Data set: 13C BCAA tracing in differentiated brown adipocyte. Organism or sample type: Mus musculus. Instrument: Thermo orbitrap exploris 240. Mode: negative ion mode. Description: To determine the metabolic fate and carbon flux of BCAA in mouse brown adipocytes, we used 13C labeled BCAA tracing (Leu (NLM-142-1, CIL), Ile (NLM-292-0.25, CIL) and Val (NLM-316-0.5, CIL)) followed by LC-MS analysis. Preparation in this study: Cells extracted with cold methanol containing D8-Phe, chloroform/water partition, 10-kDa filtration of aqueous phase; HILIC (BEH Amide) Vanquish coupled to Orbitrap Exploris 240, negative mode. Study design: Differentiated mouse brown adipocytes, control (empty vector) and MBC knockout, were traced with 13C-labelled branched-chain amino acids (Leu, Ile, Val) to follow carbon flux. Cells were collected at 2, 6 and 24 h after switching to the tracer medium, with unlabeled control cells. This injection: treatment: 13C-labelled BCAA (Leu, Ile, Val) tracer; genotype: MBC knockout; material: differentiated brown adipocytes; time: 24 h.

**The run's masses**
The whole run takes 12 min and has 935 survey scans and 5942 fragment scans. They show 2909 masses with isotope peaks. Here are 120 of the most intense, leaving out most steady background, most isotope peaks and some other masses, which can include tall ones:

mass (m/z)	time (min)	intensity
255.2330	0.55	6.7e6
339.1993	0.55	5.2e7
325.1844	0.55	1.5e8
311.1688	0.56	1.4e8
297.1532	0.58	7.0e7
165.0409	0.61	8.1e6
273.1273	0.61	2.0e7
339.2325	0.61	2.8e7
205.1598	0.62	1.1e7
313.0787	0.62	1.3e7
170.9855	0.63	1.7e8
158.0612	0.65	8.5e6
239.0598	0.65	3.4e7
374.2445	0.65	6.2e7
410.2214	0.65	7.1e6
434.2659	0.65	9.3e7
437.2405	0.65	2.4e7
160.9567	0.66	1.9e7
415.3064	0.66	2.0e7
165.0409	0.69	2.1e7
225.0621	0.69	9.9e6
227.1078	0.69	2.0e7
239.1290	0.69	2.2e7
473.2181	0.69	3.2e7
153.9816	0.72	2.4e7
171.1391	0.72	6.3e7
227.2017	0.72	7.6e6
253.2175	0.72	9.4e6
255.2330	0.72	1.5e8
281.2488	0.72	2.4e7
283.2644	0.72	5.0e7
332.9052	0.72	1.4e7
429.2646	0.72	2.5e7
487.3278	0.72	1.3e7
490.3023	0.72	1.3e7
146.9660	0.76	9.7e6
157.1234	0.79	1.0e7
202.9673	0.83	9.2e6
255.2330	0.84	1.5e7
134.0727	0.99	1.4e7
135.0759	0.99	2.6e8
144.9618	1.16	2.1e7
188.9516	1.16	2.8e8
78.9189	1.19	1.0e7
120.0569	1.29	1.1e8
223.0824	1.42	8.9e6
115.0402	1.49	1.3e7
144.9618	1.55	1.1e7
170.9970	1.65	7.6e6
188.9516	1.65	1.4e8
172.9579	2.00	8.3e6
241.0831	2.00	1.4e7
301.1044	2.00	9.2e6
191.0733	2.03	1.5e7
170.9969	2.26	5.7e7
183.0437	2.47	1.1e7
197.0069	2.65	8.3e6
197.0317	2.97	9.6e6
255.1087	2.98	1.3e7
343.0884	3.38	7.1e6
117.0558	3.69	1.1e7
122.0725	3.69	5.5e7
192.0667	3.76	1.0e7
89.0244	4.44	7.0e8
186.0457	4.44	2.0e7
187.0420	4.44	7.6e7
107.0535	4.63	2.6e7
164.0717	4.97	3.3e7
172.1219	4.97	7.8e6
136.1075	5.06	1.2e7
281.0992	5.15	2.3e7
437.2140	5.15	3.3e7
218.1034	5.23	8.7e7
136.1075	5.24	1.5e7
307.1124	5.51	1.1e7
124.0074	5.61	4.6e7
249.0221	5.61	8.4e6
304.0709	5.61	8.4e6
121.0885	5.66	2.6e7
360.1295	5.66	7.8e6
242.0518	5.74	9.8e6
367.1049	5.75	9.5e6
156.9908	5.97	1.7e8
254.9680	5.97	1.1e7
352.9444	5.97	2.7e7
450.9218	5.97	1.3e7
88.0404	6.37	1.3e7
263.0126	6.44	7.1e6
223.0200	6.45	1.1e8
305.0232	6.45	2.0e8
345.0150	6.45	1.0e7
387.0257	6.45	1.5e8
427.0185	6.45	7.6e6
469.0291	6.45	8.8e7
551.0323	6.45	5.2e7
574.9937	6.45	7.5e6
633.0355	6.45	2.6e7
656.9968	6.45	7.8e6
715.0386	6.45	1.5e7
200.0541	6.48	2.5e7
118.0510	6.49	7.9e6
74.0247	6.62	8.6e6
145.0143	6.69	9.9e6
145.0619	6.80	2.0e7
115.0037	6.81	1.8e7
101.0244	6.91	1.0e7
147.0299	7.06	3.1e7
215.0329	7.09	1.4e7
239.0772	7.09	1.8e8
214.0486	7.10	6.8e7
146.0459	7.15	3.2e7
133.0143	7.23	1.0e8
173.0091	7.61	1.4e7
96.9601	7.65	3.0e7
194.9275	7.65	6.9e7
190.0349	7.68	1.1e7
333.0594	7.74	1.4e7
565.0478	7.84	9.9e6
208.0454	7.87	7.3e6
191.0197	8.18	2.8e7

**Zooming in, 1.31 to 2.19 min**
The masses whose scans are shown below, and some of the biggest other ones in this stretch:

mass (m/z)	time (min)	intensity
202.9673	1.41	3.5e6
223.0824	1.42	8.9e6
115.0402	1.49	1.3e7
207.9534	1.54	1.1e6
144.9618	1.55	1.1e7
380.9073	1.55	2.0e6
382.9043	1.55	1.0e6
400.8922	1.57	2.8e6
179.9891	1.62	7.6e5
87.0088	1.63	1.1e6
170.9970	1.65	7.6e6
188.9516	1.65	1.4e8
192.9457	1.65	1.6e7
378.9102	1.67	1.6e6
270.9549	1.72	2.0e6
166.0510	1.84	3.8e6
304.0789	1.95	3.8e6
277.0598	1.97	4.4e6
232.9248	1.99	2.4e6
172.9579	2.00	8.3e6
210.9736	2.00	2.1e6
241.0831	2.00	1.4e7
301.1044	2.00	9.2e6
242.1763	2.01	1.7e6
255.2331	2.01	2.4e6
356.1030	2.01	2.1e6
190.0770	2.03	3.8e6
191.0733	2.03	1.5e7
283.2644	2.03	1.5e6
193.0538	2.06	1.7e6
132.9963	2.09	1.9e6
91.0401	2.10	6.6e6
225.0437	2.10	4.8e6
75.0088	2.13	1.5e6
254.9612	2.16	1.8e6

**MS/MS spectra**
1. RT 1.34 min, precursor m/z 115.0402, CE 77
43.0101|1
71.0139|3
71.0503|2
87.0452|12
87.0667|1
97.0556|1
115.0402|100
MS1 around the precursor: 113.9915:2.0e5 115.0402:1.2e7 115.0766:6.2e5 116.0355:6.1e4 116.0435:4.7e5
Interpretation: Likely formula C5H8O3 ([M-H]-, ion C5H7O3-). Confidence 0.98.
Structure candidates for C5H8O3 [M-H]-, most likely first: 3-hydroxy-3-methyl-2-oxobutanal, CC(C)(O)C(=O)C=O (7%); 2-Oxopentanoic acid, CCCC(=O)C(=O)O (5%); alpha-Ketoisovaleric acid, CC(C)C(=O)C(=O)O (4%); 1,2-dihydroxypent-1-en-3-one, CCC(=O)C(O)=CO (3%); none of these (81%)
Annotated peaks: 71.0139: C3H3O2- (C2H4O lost); 71.0503: C4H7O- (CO2 lost); 87.0452: C4H7O2- (CO lost); 115.0402: C5H7O3- precursor

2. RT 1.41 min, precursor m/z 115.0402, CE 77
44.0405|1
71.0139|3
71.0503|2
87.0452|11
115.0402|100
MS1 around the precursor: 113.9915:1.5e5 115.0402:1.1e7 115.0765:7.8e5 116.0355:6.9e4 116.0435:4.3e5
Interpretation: Likely formula C5H8O3 ([M-H]-, ion C5H7O3-). Confidence 0.98.
Structure candidates for C5H8O3 [M-H]-, most likely first: 3-hydroxy-3-methyl-2-oxobutanal, CC(C)(O)C(=O)C=O (7%); 2-Oxopentanoic acid, CCCC(=O)C(=O)O (5%); alpha-Ketoisovaleric acid, CC(C)C(=O)C(=O)O (4%); 1,2-dihydroxypent-1-en-3-one, CCC(=O)C(O)=CO (3%); none of these (81%)
Annotated peaks: 71.0139: C3H3O2- (C2H4O lost); 71.0503: C4H7O- (CO2 lost); 87.0452: C4H7O2- (CO lost); 115.0402: C5H7O3- precursor

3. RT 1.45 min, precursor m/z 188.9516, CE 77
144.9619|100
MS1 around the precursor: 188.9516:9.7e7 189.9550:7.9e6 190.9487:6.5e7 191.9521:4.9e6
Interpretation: Likely formula C7H4Cl2O2 ([M-H]-, ion C7H3Cl2O2-). Confidence 0.99.
Structure candidates for C7H4Cl2O2 [M-H]-, most likely first: 2,4-Dichlorobenzoic acid, O=C(O)c1ccc(Cl)cc1Cl (41%); 3,4-dichlorobenzoic acid, O=C(O)c1ccc(Cl)c(Cl)c1 (15%); 2,5-dichlorobenzoic acid, O=C(O)c1cc(Cl)ccc1Cl (13%); none of these (31%)
Annotated peaks: 144.9619: C6H3Cl2- (CO2 lost)

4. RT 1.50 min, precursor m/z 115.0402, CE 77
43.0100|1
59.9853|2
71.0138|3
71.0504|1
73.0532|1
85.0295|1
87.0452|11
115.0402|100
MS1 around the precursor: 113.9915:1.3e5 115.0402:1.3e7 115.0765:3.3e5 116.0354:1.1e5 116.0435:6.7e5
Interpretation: Likely formula C5H8O3 ([M-H]-, ion C5H7O3-). Confidence 0.96.
Structure candidates for C5H8O3 [M-H]-, most likely first: 3-hydroxy-3-methyl-2-oxobutanal, CC(C)(O)C(=O)C=O (7%); 2-Oxopentanoic acid, CCCC(=O)C(=O)O (5%); alpha-Ketoisovaleric acid, CC(C)C(=O)C(=O)O (4%); 1,2-dihydroxypent-1-en-3-one, CCC(=O)C(O)=CO (3%); none of these (81%)
Annotated peaks: 71.0138: C3H3O2- (C2H4O lost); 71.0504: C4H7O- (CO2 lost); 85.0295: C4H5O2- (CH2O lost); 87.0452: C4H7O2- (CO lost); 115.0402: C5H7O3- precursor

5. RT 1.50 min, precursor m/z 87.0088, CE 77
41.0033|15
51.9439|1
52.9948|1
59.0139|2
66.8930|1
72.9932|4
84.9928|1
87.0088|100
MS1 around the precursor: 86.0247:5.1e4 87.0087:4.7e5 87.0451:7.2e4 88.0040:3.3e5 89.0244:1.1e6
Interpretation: Composition C3H3O3-; not identified further. Confidence 1.00.
Annotated peaks: 41.0033: C2HO- (CH2O2 lost); 59.0139: C2H3O2- (CO lost); 72.9932: C2HO3- (CH2 lost); 87.0088: C3H3O3- precursor

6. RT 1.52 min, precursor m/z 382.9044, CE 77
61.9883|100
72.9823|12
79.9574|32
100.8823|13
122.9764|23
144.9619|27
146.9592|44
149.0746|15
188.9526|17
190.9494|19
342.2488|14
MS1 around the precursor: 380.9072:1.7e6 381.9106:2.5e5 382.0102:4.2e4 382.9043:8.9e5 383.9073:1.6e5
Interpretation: Reads as inorganic or metal-containing ion. Confidence 0.65.

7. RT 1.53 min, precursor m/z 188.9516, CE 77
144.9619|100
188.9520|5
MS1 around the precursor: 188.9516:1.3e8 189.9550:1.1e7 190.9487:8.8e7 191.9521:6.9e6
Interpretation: Likely formula C7H4Cl2O2 ([M-H]-, ion C7H3Cl2O2-). Confidence 0.99.
Structure candidates for C7H4Cl2O2 [M-H]-, most likely first: 2,4-Dichlorobenzoic acid, O=C(O)c1ccc(Cl)cc1Cl (41%); 3,4-dichlorobenzoic acid, O=C(O)c1ccc(Cl)c(Cl)c1 (15%); 2,5-dichlorobenzoic acid, O=C(O)c1cc(Cl)ccc1Cl (13%); none of these (31%)
Annotated peaks: 144.9619: C6H3Cl2- (CO2 lost); 188.9520: C7H3Cl2O2- precursor

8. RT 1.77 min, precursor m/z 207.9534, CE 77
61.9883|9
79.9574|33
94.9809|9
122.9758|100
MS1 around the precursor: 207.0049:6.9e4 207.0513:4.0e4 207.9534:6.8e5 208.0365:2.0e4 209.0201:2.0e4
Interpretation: Reads as inorganic or metal-containing ion. Confidence 0.80.

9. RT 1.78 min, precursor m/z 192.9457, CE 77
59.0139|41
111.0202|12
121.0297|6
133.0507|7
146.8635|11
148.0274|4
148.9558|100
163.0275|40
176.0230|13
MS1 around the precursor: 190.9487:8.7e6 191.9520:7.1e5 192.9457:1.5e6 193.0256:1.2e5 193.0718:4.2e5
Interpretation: Neutral losses: CO2 to 148.9558. No formula scored well. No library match.

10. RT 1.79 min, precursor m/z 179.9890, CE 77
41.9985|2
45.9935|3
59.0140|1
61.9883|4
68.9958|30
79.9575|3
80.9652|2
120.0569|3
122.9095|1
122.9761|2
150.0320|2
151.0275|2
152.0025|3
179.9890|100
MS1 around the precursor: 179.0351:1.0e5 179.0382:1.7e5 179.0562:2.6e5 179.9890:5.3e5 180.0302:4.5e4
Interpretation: Ion formula probably C3F6NO-. This scan alone may not settle the call. Confidence 0.77.
Annotated peaks: 41.9985: CNO-; 68.9958: CF3-; 179.9890: C3F6NO- precursor

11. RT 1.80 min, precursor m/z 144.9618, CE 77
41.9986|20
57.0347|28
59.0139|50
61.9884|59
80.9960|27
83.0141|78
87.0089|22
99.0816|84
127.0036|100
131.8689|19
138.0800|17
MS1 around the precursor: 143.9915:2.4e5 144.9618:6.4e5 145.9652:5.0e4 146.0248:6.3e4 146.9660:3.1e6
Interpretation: Composition C6H3Cl2-; not identified further. May be an in-source fragment. Some main peaks are unassigned, so the spectrum may be mixed.

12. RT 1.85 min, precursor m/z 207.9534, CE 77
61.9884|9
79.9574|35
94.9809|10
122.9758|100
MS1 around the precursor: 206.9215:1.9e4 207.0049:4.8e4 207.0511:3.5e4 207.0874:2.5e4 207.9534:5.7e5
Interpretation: Reads as inorganic or metal-containing ion. Confidence 0.80.

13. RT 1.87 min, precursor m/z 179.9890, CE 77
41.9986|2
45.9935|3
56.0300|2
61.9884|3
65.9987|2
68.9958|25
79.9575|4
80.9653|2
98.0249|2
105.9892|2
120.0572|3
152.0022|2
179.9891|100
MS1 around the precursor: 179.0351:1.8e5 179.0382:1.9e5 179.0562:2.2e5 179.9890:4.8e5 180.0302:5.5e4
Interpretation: Ion formula probably C3F6NO-. This scan alone may not settle the call. Confidence 0.77.
Annotated peaks: 41.9986: CNO-; 68.9958: CF3-; 179.9891: C3F6NO- precursor

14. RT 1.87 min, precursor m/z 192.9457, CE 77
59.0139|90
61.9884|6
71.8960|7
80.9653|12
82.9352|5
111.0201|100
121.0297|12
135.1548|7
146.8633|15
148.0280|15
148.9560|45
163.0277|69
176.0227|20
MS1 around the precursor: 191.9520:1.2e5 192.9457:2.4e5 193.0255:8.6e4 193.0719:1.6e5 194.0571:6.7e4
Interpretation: Neutral losses: CO2 to 148.9560. No formula scored well. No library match. The spectrum may be mixed.

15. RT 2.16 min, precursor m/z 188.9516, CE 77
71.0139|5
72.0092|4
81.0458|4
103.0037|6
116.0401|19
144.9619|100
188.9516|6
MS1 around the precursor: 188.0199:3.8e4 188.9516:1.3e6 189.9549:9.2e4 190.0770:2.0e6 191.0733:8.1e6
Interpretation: Likely formula C7H4Cl2O2 ([M-H]-, ion C7H3Cl2O2-). Confidence 0.98. Likely class: Benzene and substituted derivatives.
Structure candidates for C7H4Cl2O2 [M-H]-, most likely first: 2,4-Dichlorobenzoic acid, O=C(O)c1ccc(Cl)cc1Cl (35%); 2,6-dichlorobenzoic acid, O=C(O)c1c(Cl)cccc1Cl (11%); 2,5-dichlorobenzoic acid, O=C(O)c1cc(Cl)ccc1Cl (5%); 3,4-dichlorobenzoic acid, O=C(O)c1ccc(Cl)c(Cl)c1 (4%); 2,3-dichlorobenzoic acid, O=C(O)c1cccc(Cl)c1Cl (4%); none of these (41%)
Annotated peaks: 71.0139: C3H3O2-; 144.9619: C6H3Cl2- (CO2 lost); 188.9516: C7H3Cl2O2- precursor

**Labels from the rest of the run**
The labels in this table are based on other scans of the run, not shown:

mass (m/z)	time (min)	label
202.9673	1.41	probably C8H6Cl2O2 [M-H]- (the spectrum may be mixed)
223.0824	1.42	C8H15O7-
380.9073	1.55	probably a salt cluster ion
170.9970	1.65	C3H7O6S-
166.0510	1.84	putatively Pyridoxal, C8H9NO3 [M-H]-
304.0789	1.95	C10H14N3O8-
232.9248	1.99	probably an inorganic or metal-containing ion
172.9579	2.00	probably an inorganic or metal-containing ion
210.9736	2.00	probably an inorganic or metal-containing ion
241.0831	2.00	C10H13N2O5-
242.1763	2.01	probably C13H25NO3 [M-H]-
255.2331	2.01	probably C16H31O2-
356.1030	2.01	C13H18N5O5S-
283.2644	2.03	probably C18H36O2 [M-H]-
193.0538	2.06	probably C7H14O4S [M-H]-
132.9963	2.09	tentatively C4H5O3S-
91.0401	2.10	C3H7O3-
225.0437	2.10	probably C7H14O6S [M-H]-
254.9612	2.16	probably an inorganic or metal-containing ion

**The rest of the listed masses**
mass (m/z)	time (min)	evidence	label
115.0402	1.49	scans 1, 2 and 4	probably C5H8O3 [M-H]-
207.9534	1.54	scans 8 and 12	probably an inorganic or metal-containing ion
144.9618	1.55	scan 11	probably C6H3Cl2- (the spectrum may be mixed)
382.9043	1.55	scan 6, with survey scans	probably an isotope peak of 380.9073
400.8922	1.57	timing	probably [2M+Na-2H]- of the molecule that gives 188.9516 (C7H4Cl2O2)
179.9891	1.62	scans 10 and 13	tentatively C3F6NO-
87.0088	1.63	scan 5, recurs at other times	C3H3O3- (perhaps background, or a peak's tail)
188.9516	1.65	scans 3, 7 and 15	probably C7H4Cl2O2 [M-H]-
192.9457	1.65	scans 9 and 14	unlabelled
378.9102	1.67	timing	probably [2M-H]- of the molecule that gives 188.9516 (C7H4Cl2O2)
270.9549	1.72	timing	probably [M-H+CH3COONa]- of the molecule that gives 188.9516 (C7H4Cl2O2)
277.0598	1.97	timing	probably [M+Cl]- of the molecule that gives 241.0831 (C10H14N2O5)
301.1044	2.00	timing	probably [M+CH3COO]- of the molecule that gives 241.0831 (C10H14N2O5)
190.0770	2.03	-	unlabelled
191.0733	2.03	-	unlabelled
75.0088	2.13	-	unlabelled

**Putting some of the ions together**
- At 1.65 min, 4 masses probably come from one molecule, C7H4Cl2O2: 188.9516 [M-H]-, 270.9549 [M-H+CH3COONa]-, 378.9102 [2M-H]- and 400.8922 [2M+Na-2H]-.
- At 2.00 min, 3 masses probably come from one molecule, C10H14N2O5: 241.0831 [M-H]-, 301.1044 [M+CH3COO]- and 277.0598 [M+Cl]-.